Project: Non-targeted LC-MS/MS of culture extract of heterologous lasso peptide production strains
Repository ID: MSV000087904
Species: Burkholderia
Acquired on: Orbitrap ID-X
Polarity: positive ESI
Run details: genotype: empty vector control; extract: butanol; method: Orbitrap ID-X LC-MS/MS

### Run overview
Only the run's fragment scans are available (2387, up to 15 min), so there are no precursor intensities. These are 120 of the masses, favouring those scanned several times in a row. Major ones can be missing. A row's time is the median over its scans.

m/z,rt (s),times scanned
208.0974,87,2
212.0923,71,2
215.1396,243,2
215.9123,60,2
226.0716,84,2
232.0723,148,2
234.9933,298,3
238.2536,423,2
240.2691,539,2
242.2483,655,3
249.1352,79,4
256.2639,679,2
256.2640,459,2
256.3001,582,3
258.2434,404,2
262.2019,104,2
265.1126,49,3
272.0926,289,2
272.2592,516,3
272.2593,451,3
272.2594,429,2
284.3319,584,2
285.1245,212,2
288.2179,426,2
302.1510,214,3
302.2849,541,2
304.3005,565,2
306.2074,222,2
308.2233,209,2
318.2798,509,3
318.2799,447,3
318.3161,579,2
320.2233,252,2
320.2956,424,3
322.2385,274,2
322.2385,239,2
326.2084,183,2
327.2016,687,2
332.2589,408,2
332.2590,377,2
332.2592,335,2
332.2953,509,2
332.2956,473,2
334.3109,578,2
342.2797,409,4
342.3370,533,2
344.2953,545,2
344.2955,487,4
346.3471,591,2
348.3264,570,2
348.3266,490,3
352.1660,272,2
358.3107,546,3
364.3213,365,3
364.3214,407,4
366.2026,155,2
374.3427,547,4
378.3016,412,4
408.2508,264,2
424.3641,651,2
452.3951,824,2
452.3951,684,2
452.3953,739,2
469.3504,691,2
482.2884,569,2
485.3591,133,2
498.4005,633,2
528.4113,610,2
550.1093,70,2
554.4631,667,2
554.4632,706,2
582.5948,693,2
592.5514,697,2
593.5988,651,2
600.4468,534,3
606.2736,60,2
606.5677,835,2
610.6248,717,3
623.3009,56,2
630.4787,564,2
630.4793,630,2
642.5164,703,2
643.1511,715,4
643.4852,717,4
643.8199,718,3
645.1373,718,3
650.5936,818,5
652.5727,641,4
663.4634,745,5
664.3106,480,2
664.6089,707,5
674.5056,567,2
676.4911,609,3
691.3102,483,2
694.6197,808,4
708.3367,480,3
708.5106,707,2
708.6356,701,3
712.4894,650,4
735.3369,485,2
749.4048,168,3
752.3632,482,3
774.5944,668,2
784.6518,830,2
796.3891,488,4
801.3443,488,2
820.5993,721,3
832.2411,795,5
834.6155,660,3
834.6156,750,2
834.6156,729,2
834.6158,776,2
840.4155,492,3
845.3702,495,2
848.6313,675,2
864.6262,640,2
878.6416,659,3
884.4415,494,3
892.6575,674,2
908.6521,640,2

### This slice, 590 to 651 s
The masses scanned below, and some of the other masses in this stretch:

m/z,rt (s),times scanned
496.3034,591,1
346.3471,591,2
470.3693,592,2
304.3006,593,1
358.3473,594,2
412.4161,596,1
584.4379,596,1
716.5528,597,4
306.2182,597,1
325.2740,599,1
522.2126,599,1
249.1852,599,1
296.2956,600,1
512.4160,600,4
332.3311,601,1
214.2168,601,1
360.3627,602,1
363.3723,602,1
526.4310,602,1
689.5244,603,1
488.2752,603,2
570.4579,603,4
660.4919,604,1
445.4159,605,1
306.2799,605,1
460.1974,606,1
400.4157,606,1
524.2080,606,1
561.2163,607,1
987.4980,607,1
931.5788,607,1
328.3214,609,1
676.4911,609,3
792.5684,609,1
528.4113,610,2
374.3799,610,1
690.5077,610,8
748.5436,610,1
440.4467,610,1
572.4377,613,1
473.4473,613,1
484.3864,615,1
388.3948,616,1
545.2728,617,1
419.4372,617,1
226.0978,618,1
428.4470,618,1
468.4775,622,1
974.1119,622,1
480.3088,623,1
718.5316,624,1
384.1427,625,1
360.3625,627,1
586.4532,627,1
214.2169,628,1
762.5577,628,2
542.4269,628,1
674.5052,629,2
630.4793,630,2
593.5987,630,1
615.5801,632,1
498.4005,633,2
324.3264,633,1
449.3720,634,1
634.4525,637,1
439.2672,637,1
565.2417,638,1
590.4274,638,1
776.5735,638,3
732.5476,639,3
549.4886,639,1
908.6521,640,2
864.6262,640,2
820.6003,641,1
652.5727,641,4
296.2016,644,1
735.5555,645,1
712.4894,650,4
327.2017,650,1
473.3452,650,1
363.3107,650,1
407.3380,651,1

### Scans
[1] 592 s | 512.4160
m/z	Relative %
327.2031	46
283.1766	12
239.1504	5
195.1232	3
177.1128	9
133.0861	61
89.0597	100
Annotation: C26H58NO8+; most likely C26H54O8 as [M+NH4]+. No structure assigned.
Annotated peaks:
  m/z 177.1128 C8H17O4+
  m/z 133.0861 C6H13O3+
  m/z 89.0597 C4H9O2+

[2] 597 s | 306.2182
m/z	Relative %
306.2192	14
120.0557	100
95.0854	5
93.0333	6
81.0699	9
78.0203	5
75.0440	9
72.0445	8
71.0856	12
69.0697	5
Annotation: C17H28N3O2+; most likely C17H27N3O2 as [M+H]+. No structure assigned.
Annotated peaks:
  m/z 306.2192 C17H28N3O2+ (precursor)
  m/z 120.0557 C6H6N3+
  m/z 95.0854 C7H11+
  m/z 93.0333 C6H5O+
  m/z 81.0699 C6H9+
  m/z 75.0440 C3H7O2+
  m/z 72.0445 C3H6NO+
  m/z 71.0856 C5H11+
  m/z 69.0697 C5H9+
Ranked candidates for C17H27N3O2 [M+H]+:
  CCCCC(CC)COCC(O)Cn1nnc2ccccc21 (in silico): 0.15
  not listed: 0.85

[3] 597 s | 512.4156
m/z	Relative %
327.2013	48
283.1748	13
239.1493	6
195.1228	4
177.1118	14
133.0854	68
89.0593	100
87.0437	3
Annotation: C26H58NO8+; most likely C26H54O8 as [M+NH4]+. No structure assigned. Likely class: Organooxygen compounds.
Annotated peaks:
  m/z 327.2013 C14H31O8+
  m/z 283.1748 C12H27O7+
  m/z 239.1493 C10H23O6+
  m/z 177.1118 C8H17O4+
  m/z 133.0854 C6H13O3+
  m/z 89.0593 C4H9O2+

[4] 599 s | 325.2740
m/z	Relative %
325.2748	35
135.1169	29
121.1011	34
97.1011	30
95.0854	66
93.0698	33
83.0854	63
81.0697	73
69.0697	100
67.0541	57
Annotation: Ion formula C20H37O3+; adduct and structure open. Likely class: Glycerolipids.
Annotated peaks:
  m/z 325.2748 C20H37O3+ (precursor)
  m/z 135.1169 C10H15+
  m/z 121.1011 C9H13+
  m/z 97.1011 C7H13+
  m/z 95.0854 C7H11+
  m/z 93.0698 C7H9+
  m/z 83.0854 C6H11+
  m/z 81.0697 C6H9+
  m/z 69.0697 C5H9+
  m/z 67.0541 C5H7+

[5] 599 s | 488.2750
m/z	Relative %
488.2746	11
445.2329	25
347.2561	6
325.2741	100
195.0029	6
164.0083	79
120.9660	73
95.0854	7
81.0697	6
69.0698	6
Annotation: C22H44NNaO7P+; most likely C22H44NO7P as [M+Na]+. No structure assigned. Likely class: Glycerophospholipids.
Annotated peaks:
  m/z 488.2746 C22H44NNaO7P+ (precursor)
  m/z 445.2329 C20H39NaO7P+
  m/z 347.2561 C20H36NaO3+
  m/z 325.2741 C20H37O3+
  m/z 195.0029 C3H9NaO6P+
  m/z 164.0083 C2H8NNaO4P+
  m/z 95.0854 C7H11+
  m/z 81.0697 C6H9+
  m/z 69.0698 C5H9+

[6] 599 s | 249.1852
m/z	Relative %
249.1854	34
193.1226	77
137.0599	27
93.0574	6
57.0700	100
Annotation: Ion formula C16H25O2+; adduct and structure open.
Annotated peaks:
  m/z 249.1854 C16H25O2+ (precursor)
  m/z 193.1226 C12H17O2+
  m/z 137.0599 C8H9O2+
  m/z 57.0700 C4H9+

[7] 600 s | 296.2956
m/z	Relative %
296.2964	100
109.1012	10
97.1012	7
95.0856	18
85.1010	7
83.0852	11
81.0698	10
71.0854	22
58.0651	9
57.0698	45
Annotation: Ion formula C19H38NO+; adduct and structure open.
Annotated peaks:
  m/z 296.2964 C19H38NO+ (precursor)
  m/z 109.1012 C8H13+
  m/z 97.1012 C7H13+
  m/z 95.0856 C7H11+
  m/z 85.1010 C6H13+
  m/z 83.0852 C6H11+
  m/z 81.0698 C6H9+
  m/z 71.0854 C5H11+
  m/z 58.0651 C3H8N+
  m/z 57.0698 C4H9+

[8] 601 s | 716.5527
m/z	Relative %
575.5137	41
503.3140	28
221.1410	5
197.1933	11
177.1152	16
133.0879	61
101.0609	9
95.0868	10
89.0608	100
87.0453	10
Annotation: Ion formula probably C36H78NO12+. A better scan would help confirm this.

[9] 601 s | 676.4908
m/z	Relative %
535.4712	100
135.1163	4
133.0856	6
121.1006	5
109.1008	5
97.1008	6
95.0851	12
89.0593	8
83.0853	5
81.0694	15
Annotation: Lipid: PE 31:1 (C36H70NO8P, [M+H]+).
Annotated peaks:
  m/z 535.4712 C34H63O4+
  m/z 135.1163 C10H15+
  m/z 121.1006 C9H13+
  m/z 109.1008 C8H13+
  m/z 97.1008 C7H13+
  m/z 95.0851 C7H11+
  m/z 83.0853 C6H11+
  m/z 81.0694 C6H9+

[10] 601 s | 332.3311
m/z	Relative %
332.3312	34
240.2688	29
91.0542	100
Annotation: Benzyl-dimethyl-tetradecylammonium, CCCCCCCCCCCCCC[N+](C)(C)Cc1ccccc1 or a close isomer (C23H42N, [M]+). Likely class: Benzene and substituted derivatives.
Annotated peaks:
  m/z 332.3312 C23H42N+ (precursor)
  m/z 240.2688 C16H34N+
  m/z 91.0542 C7H7+

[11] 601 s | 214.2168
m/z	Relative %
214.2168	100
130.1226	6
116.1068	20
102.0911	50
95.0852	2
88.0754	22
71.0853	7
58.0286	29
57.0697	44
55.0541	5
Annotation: Tentatively N-methyldodecanamide, CCCCCCCCCCCC(=O)NC or a related isomer (C13H27NO, [M+H]+). Likely class: Fatty Acyls.
Annotated peaks:
  m/z 214.2168 C13H28NO+ (precursor)
  m/z 130.1226 C7H16NO+
  m/z 116.1068 C6H14NO+
  m/z 102.0911 C5H12NO+
  m/z 95.0852 C7H11+
  m/z 88.0754 C4H10NO+
  m/z 71.0853 C5H11+
  m/z 58.0286 C2H4NO+
  m/z 57.0697 C4H9+
  m/z 55.0541 C4H7+

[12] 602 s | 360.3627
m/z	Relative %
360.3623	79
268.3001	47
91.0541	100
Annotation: Cetalkonium, CCCCCCCCCCCCCCCC[N+](C)(C)Cc1ccccc1 or a close isomer (C25H46N, [M]+).
Annotated peaks:
  m/z 360.3623 C25H46N+ (precursor)
  m/z 268.3001 C18H38N+
  m/z 91.0541 C7H7+

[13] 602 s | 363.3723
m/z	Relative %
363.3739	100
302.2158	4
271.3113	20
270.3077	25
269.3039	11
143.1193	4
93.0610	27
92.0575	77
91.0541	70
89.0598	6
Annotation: By mass alone: 91.0541 C7H7+, 89.0598 C4H9O2+. Commonly read as 91.0541 (benzyl or tropylium), though other structures fit.

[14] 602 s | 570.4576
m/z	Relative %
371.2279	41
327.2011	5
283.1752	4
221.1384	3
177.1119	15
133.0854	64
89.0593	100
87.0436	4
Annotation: C29H64NO9+; most likely C29H60O9 as [M+NH4]+. No structure assigned. Likely class: Organooxygen compounds.
Annotated peaks:
  m/z 371.2279 C16H35O9+
  m/z 327.2011 C14H31O8+
  m/z 283.1752 C12H27O7+
  m/z 177.1119 C8H17O4+
  m/z 133.0854 C6H13O3+
  m/z 89.0593 C4H9O2+
  m/z 87.0436 C4H7O2+
Ranked candidates for C29H60O9 [M+NH4]+:
  CCCCCCCCCCCC(C)OCCOCCOCCOCCOCCOCCOCCOCCO: 0.26
  CCCCCCCCCCCCCOCCOCCOCCOCCOCCOCCOCCOCCO: 0.14
  CCCCCCCCCCC(CC)OCCOCCOCCOCCOCCOCCOCCOCCO (in silico): 0.04
  CCCCCCC(CCCCCC)OCCOCCOCCOCCOCCOCCOCCOCCO (in silico): 0.03
  not listed: 0.53

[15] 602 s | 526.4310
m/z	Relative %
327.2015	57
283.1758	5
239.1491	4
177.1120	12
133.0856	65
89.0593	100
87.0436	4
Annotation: C27H60NO8+; most likely C27H56O8 as [M+NH4]+. No structure assigned.
Annotated peaks:
  m/z 327.2015 C14H31O8+
  m/z 283.1758 C12H27O7+
Ranked candidates for C27H56O8 [M+NH4]+:
  CCCCCCCCCCCCCOCCOCCOCCOCCOCCOCCOCCO: 0.19
  CCCCCCCCCCCC(C)OCCOCCOCCOCCOCCOCCOCCO (in silico): 0.10
  not listed: 0.71

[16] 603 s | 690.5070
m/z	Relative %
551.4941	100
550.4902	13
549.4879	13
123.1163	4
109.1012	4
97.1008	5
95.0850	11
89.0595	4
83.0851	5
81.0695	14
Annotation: Ion formula C37H73NO8P+; adduct and structure open. Likely class: Glycerophospholipids.
Annotated peaks:
  m/z 549.4879 C35H65O4+
  m/z 123.1163 C9H15+
  m/z 109.1012 C8H13+
  m/z 97.1008 C7H13+
  m/z 95.0850 C7H11+
  m/z 83.0851 C6H11+
  m/z 81.0695 C6H9+

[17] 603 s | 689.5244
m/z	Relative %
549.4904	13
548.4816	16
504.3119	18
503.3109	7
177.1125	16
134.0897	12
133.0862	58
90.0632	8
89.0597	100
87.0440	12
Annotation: Ion formula probably C34H74NO12+. Likely class: Organooxygen compounds. What was isolated is the M+1 isotope of that ion.

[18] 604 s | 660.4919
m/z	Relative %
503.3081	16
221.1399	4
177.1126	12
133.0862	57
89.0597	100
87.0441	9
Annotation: Tentatively CCCCCCCCCCOCCOCCOCCOCCOCCOCCOCCOCCOCCOCCOCCO or a related isomer (C32H66O12, [M+NH4]+). Likely class: Organooxygen compounds.
Annotated peaks:
  m/z 177.1126 C8H17O4+
  m/z 133.0862 C6H13O3+
  m/z 89.0597 C4H9O2+
  m/z 87.0441 C4H7O2+
Ranked candidates for C32H66O12 [M+NH4]+:
  CCCCCCCCCCOCCOCCOCCOCCOCCOCCOCCOCCOCCOCCOCCO: 0.42
  not listed: 0.58

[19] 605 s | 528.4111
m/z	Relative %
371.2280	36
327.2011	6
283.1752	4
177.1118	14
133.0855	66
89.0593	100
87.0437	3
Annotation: C26H58NO9+; most likely C26H54O9 as [M+NH4]+. No structure assigned.
Annotated peaks:
  m/z 371.2280 C16H35O9+
  m/z 327.2011 C14H31O8+
  m/z 177.1118 C8H17O4+
  m/z 133.0855 C6H13O3+
  m/z 89.0593 C4H9O2+
Ranked candidates for C26H54O9 [M+NH4]+:
  CCCCCCCCCCOCCOCCOCCOCCOCCOCCOCCOCCO: 0.12
  CCCCCCC(CCC)OCCOCCOCCOCCOCCOCCOCCOCCO: 0.07
  CCCCCCCCC(C)OCCOCCOCCOCCOCCOCCOCCOCCO (in silico): 0.04
  not listed: 0.77

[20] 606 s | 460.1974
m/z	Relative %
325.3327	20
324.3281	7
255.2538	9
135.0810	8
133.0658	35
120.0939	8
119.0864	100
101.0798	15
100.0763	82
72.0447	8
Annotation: By mass alone: 72.0447 C3H6NO+.

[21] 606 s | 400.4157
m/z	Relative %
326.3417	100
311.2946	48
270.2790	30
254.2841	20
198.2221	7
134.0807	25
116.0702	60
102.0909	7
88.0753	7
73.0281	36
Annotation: Ion formula probably C25H54NO2+.
Annotated peaks:
  m/z 326.3417 C21H44NO+
  m/z 270.2790 C17H36NO+
  m/z 254.2841 C17H36N+
  m/z 198.2221 C13H28N+
  m/z 102.0909 C5H12NO+
  m/z 88.0753 C4H10NO+
  m/z 73.0281 C3H5O2+

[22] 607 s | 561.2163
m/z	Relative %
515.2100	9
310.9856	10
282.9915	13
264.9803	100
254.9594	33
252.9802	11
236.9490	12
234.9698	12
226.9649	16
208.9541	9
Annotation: Ranked ion formulas (unconfirmed): C23H38NaO14+ 0.24.

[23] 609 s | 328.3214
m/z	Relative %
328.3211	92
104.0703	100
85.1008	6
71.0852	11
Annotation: Ion formula C20H42NO2+; adduct and structure open.
Annotated peaks:
  m/z 328.3211 C20H42NO2+ (precursor)
  m/z 104.0703 C4H10NO2+
  m/z 85.1008 C6H13+
  m/z 71.0852 C5H11+
Ranked candidates for C20H41NO2 [M+H]+:
  carboxymethyl-hexadecyl-dimethylazanium, CCCCCCCCCCCCCCCC[N+](C)(C)CC(=O)[O-]: 0.43
  not listed: 0.57

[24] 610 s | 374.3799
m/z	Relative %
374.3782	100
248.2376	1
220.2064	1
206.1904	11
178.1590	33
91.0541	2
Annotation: C26H48N+; most likely C26H48N as [M]+. No structure assigned.
Annotated peaks:
  m/z 374.3782 C26H48N+ (precursor)
  m/z 206.1904 C14H24N+
  m/z 178.1590 C12H20N+
  m/z 91.0541 C7H7+
Ranked candidates for C26H48N [M]+:
  4-heptyl-1-tetradecylpyridin-1-ium, CCCCCCCCCCCCCC[n+]1ccc(CCCCCCC)cc1: 0.23
  3-heptyl-1-tetradecylpyridin-1-ium, CCCCCCCCCCCCCC[n+]1cccc(CCCCCCC)c1: 0.20
  not listed: 0.57

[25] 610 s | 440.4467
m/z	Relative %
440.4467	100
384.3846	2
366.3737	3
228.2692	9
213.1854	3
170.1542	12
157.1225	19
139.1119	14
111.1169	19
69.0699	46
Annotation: Ion formula probably C28H58NO2+.
Annotated peaks:
  m/z 440.4467 C28H58NO2+ (precursor)
  m/z 384.3846 C24H50NO2+
  m/z 366.3737 C24H48NO+
  m/z 228.2692 C15H34N+
  m/z 213.1854 C13H25O2+
  m/z 170.1542 C10H20NO+
  m/z 157.1225 C9H17O2+
  m/z 139.1119 C9H15O+
  m/z 111.1169 C8H15+
  m/z 69.0699 C5H9+

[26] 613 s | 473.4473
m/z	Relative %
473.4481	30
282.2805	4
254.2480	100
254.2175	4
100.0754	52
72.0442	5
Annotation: Ion formula probably C31H57N2O+.
Annotated peaks:
  m/z 473.4481 C31H57N2O+ (precursor)
  m/z 254.2480 C16H32NO+
  m/z 100.0754 C5H10NO+
  m/z 72.0442 C3H6NO+

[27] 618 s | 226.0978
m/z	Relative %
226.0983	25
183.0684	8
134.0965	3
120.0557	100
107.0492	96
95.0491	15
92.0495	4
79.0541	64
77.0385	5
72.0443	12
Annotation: Drometrizole, C13H11N3O, [M+H]+, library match (level 2). SMILES Cc1ccc(O)c(-n2nc3ccccc3n2)c1.
Annotated peaks:
  m/z 226.0983 C13H12N3O+ (precursor)
  m/z 120.0557 C6H6N3+
  m/z 107.0492 C7H7O+
  m/z 95.0491 C6H7O+
  m/z 92.0495 C6H6N+
  m/z 79.0541 C6H7+
  m/z 77.0385 C6H5+ phenyl

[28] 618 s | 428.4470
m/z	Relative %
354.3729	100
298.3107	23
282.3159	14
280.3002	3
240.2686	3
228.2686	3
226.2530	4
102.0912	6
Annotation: C27H58NO2+; most likely C27H57NO2 as [M+H]+. No structure assigned.
Annotated peaks:
  m/z 354.3729 C23H48NO+
  m/z 298.3107 C19H40NO+
  m/z 282.3159 C19H40N+
  m/z 102.0912 C5H12NO+

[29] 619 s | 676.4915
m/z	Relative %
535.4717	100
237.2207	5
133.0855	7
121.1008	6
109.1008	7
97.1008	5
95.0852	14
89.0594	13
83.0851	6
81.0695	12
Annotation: Lipid: PE 31:1 (C36H70NO8P, [M+H]+). Only the total of carbons and double bonds is known.
Annotated peaks:
  m/z 535.4717 C34H63O4+
  m/z 237.2207 C16H29O+
  m/z 121.1008 C9H13+
  m/z 109.1008 C8H13+
  m/z 97.1008 C7H13+
  m/z 95.0852 C7H11+
  m/z 83.0851 C6H11+
  m/z 81.0695 C6H9+

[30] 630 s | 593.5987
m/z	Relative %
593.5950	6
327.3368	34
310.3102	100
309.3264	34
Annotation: Likely CCCCCCCCCCCCCCCCCC(=O)NCCNC(=O)CCCCCCCCCCCCCCCCC or a close isomer (C38H76N2O2, [M+H]+). Likely class: Fatty Acyls.
Annotated peaks:
  m/z 593.5950 C38H77N2O2+ (precursor)
  m/z 327.3368 C20H43N2O+
  m/z 310.3102 C20H40NO+
  m/z 309.3264 C20H41N2+

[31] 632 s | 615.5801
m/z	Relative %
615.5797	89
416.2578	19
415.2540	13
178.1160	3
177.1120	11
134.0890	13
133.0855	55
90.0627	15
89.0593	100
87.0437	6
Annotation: Appears at about the same time as scan 30, and the two masses fit one molecule, C38H76N2O2, as [M+H]+ there and [M+Na]+ here. Likely CCCCCCCCCCCCCCCCCC(=O)NCCNC(=O)CCCCCCCCCCCCCCCCC or a close isomer (C38H76N2O2, [M+Na]+). Likely class: Fatty Acyls. This ion alone may not settle the call.
Annotated peaks:
  m/z 615.5797 C38H76N2NaO2+ (precursor)
  m/z 87.0437 C4H7O2+

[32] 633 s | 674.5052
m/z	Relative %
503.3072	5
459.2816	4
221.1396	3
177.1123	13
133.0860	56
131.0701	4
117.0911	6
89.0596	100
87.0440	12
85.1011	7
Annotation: Tentatively CCCCCCCCCCCOCCOCCOCCOCCOCCOCCOCCOCCOCCOCCOCCO or a related isomer (C33H68O12, [M+NH4]+). Likely class: Organooxygen compounds.
Annotated peaks:
  m/z 503.3072 C22H47O12+
  m/z 177.1123 C8H17O4+
  m/z 133.0860 C6H13O3+
  m/z 117.0911 C6H13O2+
  m/z 89.0596 C4H9O2+
  m/z 87.0440 C4H7O2+
  m/z 85.1011 C6H13+

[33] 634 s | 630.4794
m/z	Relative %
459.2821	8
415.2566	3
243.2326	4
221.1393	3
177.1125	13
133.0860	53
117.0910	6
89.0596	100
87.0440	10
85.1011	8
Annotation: Tentatively CCCCCCCCCCCOCCOCCOCCOCCOCCOCCOCCOCCOCCOCCO or a related isomer (C31H64O11, [M+NH4]+).
Annotated peaks:
  m/z 177.1125 C8H17O4+
  m/z 133.0860 C6H13O3+
  m/z 117.0910 C6H13O2+
  m/z 89.0596 C4H9O2+
  m/z 87.0440 C4H7O2+
  m/z 85.1011 C6H13+

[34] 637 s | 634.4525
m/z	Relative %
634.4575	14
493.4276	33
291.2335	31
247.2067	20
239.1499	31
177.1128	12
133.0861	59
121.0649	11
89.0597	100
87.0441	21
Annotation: Likely Nonoxynol-9, CCCCCCCCCc1ccc(OCCOCCOCCOCCOCCOCCOCCOCCOCCO)cc1 (C33H60O10, [M+NH4]+).
Annotated peaks:
  m/z 634.4575 C33H64NO10+ (precursor)
  m/z 177.1128 C8H17O4+
  m/z 133.0861 C6H13O3+
  m/z 121.0649 C8H9O+
  m/z 89.0597 C4H9O2+
  m/z 87.0441 C4H7O2+
Ranked candidates for C33H60O10 [M+NH4]+:
  Nonoxynol-9, CCCCCCCCCc1ccc(OCCOCCOCCOCCOCCOCCOCCOCCOCCO)cc1: 0.77
  CCCCCCCCCc1ccccc1OCCOCCOCCOCCOCCOCCOCCOCCOCCO: 0.05
  CCC(C)CCC(CC)c1ccc(OCCOCCOCCOCCOCCOCCOCCOCCOCCO)cc1: 0.04
  not listed: 0.14

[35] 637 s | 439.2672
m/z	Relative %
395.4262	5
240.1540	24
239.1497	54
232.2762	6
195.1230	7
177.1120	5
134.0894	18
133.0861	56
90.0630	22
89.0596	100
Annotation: By mass alone: 133.0861 C6H13O3+, 89.0596 C4H9O2+. Commonly read as 133.0861 (polyethylene glycol unit), 89.0596 (polyethylene glycol unit), though other structures fit.

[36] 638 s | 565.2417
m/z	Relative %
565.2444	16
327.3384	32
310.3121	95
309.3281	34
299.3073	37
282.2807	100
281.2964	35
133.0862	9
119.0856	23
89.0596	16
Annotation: By mass alone: 133.0862 C6H13O3+, 119.0856 C9H11+, 89.0596 C4H9O2+. Commonly read as 89.0596 (polyethylene glycol unit), though other structures fit.

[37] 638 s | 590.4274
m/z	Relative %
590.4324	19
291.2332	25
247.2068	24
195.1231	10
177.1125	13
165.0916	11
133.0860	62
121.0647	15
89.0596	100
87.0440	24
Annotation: Tentatively CCCCCCCCCc1ccc(OCCOCCOCCOCCOCCOCCOCCOCCO)cc1 or a related isomer (C31H56O9, [M+NH4]+). Likely class: Phenol ethers.
Annotated peaks:
  m/z 590.4324 C31H60NO9+ (precursor)
  m/z 195.1231 C8H19O5+
  m/z 165.0916 C10H13O2+
  m/z 121.0647 C8H9O+
  m/z 87.0440 C4H7O2+
Ranked candidates for C31H56O9 [M+NH4]+:
  CCCCCCCCCc1ccc(OCCOCCOCCOCCOCCOCCOCCOCCO)cc1: 0.30
  CCCCCCC(C)(C)c1ccc(OCCOCCOCCOCCOCCOCCOCCOCCO)cc1: 0.20
  not listed: 0.50

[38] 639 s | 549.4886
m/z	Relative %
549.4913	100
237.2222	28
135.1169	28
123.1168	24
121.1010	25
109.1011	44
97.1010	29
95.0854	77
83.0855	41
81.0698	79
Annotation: By mass alone: 135.1169 C10H15+, 123.1168 C9H15+, 121.1010 C9H13+, 109.1011 C8H13+, 97.1010 C7H13+, 95.0854 C7H11+, 83.0855 C6H11+, 81.0698 C6H9+.

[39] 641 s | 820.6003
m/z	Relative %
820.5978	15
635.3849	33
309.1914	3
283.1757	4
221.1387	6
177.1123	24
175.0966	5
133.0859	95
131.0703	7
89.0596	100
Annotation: By mass alone: 133.0859 C6H13O3+, 131.0703 C6H11O3+, 89.0596 C4H9O2+. Commonly read as 133.0859 (polyethylene glycol unit), 89.0596 (polyethylene glycol unit), though other structures fit.

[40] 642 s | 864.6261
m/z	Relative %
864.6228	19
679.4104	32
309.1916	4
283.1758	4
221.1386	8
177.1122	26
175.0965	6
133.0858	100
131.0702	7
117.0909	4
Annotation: C42H90NO16+; most likely C42H86O16 as [M+NH4]+. No structure assigned.
Annotated peaks:
  m/z 864.6228 C42H90NO16+ (precursor)
  m/z 679.4104 C30H63O16+
  m/z 221.1386 C10H21O5+
  m/z 177.1122 C8H17O4+
  m/z 175.0965 C8H15O4+
  m/z 133.0858 C6H13O3+
  m/z 131.0702 C6H11O3+
Ranked candidates for C42H86O16 [M+NH4]+:
  CCCCCCCCCCCCOCCOCCOCCOCCOCCOCCOCCOCCOCCOCCOCCOCCOCCOCCOCCO: 0.50
  not listed: 0.50

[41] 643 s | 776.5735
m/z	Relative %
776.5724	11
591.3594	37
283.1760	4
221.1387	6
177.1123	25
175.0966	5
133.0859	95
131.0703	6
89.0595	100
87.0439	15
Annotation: Ion formula probably C38H82NO14+. Likely class: Organooxygen compounds.
Annotated peaks:
  m/z 776.5724 C38H82NO14+ (precursor)
  m/z 591.3594 C26H55O14+
  m/z 221.1387 C10H21O5+
  m/z 177.1123 C8H17O4+
  m/z 175.0966 C8H15O4+
  m/z 133.0859 C6H13O3+
  m/z 131.0703 C6H11O3+
  m/z 89.0595 C4H9O2+
  m/z 87.0439 C4H7O2+
Ranked candidates for C38H78O14 [M+NH4]+:
  CCCCCCCCCCCCOCCOCCOCCOCCOCCOCCOCCOCCOCCOCCOCCOCCOCCO: 0.42
  not listed: 0.58

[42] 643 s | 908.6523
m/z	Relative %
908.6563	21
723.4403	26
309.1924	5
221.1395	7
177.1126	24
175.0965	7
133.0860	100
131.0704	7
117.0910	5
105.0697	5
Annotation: Ion formula probably C44H94NO17+.
Annotated peaks:
  m/z 908.6563 C44H94NO17+ (precursor)
  m/z 177.1126 C8H17O4+
  m/z 175.0965 C8H15O4+
  m/z 133.0860 C6H13O3+
  m/z 131.0704 C6H11O3+
  m/z 117.0910 C6H13O2+
  m/z 105.0697 C8H9+
Ranked candidates for C44H90O17 [M+NH4]+:
  CCCCCCCCCCCCOCCOCCOCCOCCOCCOCCOCCOCCOCCOCCOCCOCCOCCOCCOCCOCCO: 0.49
  not listed: 0.51

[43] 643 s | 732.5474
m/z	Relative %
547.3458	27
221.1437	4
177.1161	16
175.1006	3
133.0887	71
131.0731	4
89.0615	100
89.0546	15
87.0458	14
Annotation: Ion formula probably C36H78NO13+. This ion alone may not settle the call. Much of the strong signal is not assigned to this ion.

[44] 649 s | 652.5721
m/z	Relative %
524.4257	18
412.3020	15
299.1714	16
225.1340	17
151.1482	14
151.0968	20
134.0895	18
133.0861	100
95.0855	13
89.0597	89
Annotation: C39H75N2O5+; most likely C39H74N2O5 as [M+H]+. No structure assigned. What was isolated is the M+1 isotope of that ion.

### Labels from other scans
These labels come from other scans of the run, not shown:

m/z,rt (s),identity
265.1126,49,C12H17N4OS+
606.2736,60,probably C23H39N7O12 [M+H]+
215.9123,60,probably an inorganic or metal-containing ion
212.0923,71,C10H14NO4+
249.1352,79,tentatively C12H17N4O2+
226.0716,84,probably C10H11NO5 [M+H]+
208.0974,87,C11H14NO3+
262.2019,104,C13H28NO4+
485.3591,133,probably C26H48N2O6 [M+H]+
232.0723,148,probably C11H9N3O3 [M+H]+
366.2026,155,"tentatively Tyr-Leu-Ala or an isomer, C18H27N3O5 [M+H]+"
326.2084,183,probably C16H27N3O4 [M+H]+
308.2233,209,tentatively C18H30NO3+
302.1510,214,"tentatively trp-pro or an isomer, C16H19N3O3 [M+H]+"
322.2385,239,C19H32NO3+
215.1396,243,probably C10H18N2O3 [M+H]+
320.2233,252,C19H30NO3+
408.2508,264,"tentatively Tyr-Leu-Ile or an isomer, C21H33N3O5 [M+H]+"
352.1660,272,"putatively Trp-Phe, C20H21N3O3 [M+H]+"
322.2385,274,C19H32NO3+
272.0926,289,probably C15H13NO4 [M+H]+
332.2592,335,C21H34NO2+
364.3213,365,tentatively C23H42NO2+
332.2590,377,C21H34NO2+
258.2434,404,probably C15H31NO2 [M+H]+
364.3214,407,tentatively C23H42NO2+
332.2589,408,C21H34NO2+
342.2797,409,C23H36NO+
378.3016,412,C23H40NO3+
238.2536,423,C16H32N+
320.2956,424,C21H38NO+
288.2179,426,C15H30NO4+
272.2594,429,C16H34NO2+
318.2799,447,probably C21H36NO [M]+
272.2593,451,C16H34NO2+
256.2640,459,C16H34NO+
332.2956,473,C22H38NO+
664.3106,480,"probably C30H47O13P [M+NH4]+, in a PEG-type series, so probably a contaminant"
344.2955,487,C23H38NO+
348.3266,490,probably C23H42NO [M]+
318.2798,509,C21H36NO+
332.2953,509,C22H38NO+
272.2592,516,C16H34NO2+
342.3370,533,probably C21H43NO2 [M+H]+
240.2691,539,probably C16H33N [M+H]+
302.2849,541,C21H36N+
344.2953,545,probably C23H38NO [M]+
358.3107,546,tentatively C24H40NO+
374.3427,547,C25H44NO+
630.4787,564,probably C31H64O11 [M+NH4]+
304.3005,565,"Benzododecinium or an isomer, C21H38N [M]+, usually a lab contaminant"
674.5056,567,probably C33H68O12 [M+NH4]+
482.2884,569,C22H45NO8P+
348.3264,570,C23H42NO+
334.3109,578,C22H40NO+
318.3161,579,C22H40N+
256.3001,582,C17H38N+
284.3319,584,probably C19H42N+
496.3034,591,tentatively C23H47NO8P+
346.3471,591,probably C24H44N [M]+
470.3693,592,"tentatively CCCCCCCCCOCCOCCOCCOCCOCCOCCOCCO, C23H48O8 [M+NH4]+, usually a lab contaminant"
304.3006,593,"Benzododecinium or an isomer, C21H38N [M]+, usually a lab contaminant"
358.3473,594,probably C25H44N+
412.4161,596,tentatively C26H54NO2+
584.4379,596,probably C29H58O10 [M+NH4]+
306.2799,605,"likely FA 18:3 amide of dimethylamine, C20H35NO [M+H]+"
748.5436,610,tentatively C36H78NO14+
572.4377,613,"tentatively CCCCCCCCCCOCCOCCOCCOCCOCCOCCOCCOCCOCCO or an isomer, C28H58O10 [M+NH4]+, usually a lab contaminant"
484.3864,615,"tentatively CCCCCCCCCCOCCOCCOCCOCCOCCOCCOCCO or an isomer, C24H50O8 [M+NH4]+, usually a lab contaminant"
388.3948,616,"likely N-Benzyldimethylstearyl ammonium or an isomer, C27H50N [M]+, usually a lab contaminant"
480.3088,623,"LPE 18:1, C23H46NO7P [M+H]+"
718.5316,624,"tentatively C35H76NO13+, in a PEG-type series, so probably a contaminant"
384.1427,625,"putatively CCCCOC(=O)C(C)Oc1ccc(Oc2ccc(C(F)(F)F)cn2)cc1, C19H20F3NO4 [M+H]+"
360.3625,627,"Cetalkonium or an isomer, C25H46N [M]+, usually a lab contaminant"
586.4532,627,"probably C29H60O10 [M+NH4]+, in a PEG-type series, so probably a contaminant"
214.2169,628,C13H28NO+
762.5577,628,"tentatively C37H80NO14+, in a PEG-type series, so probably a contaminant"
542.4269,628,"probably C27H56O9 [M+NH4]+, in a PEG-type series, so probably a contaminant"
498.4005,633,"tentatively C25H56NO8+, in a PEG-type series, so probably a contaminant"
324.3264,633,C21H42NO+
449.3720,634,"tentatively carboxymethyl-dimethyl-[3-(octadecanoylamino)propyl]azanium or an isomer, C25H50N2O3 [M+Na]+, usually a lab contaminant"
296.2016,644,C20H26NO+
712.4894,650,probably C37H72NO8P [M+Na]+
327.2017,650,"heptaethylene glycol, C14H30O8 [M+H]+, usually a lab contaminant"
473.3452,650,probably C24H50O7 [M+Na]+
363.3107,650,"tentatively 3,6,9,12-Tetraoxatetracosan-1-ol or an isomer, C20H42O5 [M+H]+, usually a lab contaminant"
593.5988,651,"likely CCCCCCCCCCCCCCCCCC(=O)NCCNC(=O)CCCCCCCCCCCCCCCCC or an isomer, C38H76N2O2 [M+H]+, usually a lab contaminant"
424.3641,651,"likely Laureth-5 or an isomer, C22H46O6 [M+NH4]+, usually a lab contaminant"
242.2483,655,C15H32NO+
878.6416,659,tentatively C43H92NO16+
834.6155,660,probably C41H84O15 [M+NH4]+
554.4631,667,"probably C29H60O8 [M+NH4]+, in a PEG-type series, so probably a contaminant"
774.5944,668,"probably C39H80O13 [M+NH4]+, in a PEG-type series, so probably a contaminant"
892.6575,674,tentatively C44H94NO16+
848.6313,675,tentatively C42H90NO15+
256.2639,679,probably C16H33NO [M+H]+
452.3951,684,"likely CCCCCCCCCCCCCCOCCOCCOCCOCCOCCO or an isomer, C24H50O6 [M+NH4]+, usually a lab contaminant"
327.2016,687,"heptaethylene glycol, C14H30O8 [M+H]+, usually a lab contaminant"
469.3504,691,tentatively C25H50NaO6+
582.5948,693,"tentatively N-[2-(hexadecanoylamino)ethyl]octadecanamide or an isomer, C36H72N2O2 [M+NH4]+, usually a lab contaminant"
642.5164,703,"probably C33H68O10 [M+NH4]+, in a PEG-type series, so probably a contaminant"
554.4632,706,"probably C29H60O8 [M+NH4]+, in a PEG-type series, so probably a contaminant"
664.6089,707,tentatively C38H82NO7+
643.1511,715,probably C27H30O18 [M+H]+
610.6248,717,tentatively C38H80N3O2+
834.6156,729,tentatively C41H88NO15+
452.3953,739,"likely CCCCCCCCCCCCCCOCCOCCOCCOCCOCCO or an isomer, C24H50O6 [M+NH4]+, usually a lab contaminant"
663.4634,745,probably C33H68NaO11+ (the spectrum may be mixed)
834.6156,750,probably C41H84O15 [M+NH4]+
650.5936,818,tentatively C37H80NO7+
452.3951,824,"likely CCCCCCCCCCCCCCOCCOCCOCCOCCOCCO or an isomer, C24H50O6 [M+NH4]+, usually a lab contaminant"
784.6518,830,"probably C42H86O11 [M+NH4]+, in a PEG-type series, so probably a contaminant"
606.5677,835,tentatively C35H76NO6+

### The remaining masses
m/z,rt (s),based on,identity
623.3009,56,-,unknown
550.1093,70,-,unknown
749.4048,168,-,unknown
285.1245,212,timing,probably [M+H-NH3]+ of the molecule that gives 302.1510 (tentatively trp-pro or an isomer)
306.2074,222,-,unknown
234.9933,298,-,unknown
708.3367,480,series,"likely a PEG-type polymer or detergent, in a series 44.026 Da apart in neutral mass"
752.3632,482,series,"likely a PEG-type polymer or detergent, in a series 44.026 Da apart in neutral mass"
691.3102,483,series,"likely a PEG-type polymer or detergent, in a series 44.026 Da apart in neutral mass"
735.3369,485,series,"likely a PEG-type polymer or detergent, in a series 44.026 Da apart in neutral mass"
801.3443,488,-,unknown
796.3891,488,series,"likely a PEG-type polymer or detergent, in a series 44.026 Da apart in neutral mass"
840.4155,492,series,"likely a PEG-type polymer or detergent, in a series 44.026 Da apart in neutral mass"
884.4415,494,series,"likely a PEG-type polymer or detergent, in a series 44.026 Da apart in neutral mass"
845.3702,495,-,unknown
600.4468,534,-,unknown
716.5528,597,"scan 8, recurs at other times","tentatively C36H78NO12+ (perhaps background, or a peak's tail)"
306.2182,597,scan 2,probably C17H27N3O2 [M+H]+
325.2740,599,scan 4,C20H37O3+
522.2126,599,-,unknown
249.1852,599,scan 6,C16H25O2+
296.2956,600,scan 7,C19H38NO+
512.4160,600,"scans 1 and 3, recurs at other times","probably C26H54O8 [M+NH4]+ (perhaps background, or a peak's tail)"
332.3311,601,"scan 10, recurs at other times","Benzyl-dimethyl-tetradecylammonium or an isomer, C23H42N [M]+, usually a lab contaminant (perhaps background, or a peak's tail)"
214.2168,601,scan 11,"tentatively N-methyldodecanamide or an isomer, C13H27NO [M+H]+"
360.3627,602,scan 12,"Cetalkonium or an isomer, C25H46N [M]+, usually a lab contaminant"
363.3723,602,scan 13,unknown
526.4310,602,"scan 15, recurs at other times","probably C27H56O8 [M+NH4]+ (perhaps background, or a peak's tail)"
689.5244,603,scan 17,perhaps an isotope peak of C34H74NO12+
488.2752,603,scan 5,probably C22H44NO7P [M+Na]+
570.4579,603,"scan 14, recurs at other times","probably C29H60O9 [M+NH4]+ (perhaps background, or a peak's tail)"
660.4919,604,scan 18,"tentatively CCCCCCCCCCOCCOCCOCCOCCOCCOCCOCCOCCOCCOCCOCCO or an isomer, C32H66O12 [M+NH4]+, usually a lab contaminant"
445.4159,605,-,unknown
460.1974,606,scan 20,unknown
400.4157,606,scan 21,tentatively C25H54NO2+
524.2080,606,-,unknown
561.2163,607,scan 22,unknown
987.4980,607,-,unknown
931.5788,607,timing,probably [2M+H]+ of the molecule that gives 488.2752 (C22H44NO7P)
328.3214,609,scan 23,C20H42NO2+
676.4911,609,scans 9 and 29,"PE 31:1, C36H70NO8P [M+H]+"
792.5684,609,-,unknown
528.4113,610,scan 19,probably C26H54O9 [M+NH4]+
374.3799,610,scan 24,probably C26H48N [M]+
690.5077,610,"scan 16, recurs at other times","C37H73NO8P+ (perhaps background, or a peak's tail)"
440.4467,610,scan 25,tentatively C28H58NO2+
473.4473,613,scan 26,tentatively C31H57N2O+
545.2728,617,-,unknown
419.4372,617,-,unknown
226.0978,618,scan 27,"putatively Drometrizole, C13H11N3O [M+H]+, usually a lab contaminant"
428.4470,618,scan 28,probably C27H57NO2 [M+H]+
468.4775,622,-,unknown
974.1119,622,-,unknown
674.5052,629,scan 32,"tentatively CCCCCCCCCCCOCCOCCOCCOCCOCCOCCOCCOCCOCCOCCOCCO or an isomer, C33H68O12 [M+NH4]+, usually a lab contaminant"
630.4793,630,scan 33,"tentatively CCCCCCCCCCCOCCOCCOCCOCCOCCOCCOCCOCCOCCOCCO or an isomer, C31H64O11 [M+NH4]+, usually a lab contaminant"
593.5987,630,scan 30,"likely CCCCCCCCCCCCCCCCCC(=O)NCCNC(=O)CCCCCCCCCCCCCCCCC or an isomer, C38H76N2O2 [M+H]+, usually a lab contaminant"
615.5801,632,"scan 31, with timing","probably [M+Na]+ of the molecule that gives 593.5987 (C38H76N2O2), usually a lab contaminant"
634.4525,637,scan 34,"likely Nonoxynol-9, C33H60O10 [M+NH4]+, usually a lab contaminant"
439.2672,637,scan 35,unknown
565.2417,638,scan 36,unknown
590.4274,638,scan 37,"tentatively CCCCCCCCCc1ccc(OCCOCCOCCOCCOCCOCCOCCOCCO)cc1 or an isomer, C31H56O9 [M+NH4]+, usually a lab contaminant"
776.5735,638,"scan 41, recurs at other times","tentatively C38H82NO14+ (perhaps background, or a peak's tail)"
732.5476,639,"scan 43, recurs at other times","tentatively C36H78NO13+ (the spectrum may be mixed) (perhaps background, or a peak's tail)"
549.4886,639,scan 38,unknown
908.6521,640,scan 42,tentatively C44H94NO17+
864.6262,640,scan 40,probably C42H86O16 [M+NH4]+
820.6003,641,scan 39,unknown
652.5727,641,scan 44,perhaps an isotope peak of C39H75N2O5+
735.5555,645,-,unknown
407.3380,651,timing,"probably [M+H]+ of the molecule that gives 424.3641 (likely Laureth-5 or an isomer), usually a lab contaminant"
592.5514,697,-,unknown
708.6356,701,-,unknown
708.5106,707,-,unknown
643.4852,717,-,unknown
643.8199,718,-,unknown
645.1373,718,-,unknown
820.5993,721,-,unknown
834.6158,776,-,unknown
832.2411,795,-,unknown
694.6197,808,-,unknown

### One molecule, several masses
- At 214 s, 2 masses probably come from one molecule, tentatively trp-pro or an isomer (C16H19N3O3): 302.1510 [M+H]+ and 285.1245 [M+H-NH3]+.
- At 603 s, 2 masses probably come from one molecule, C22H44NO7P: 488.2752 [M+Na]+ and 931.5788 [2M+H]+.
- At 630 s, 2 masses probably come from one molecule, likely CCCCCCCCCCCCCCCCCC(=O)NCCNC(=O)CCCCCCCCCCCCCCCCC or an isomer (C38H76N2O2), usually a lab contaminant: 593.5987 [M+H]+ and 615.5801 [M+Na]+.
- At 651 s, 2 masses probably come from one molecule, likely Laureth-5 or an isomer (C22H46O6), usually a lab contaminant: 424.3641 [M+NH4]+ and 407.3380 [M+H]+.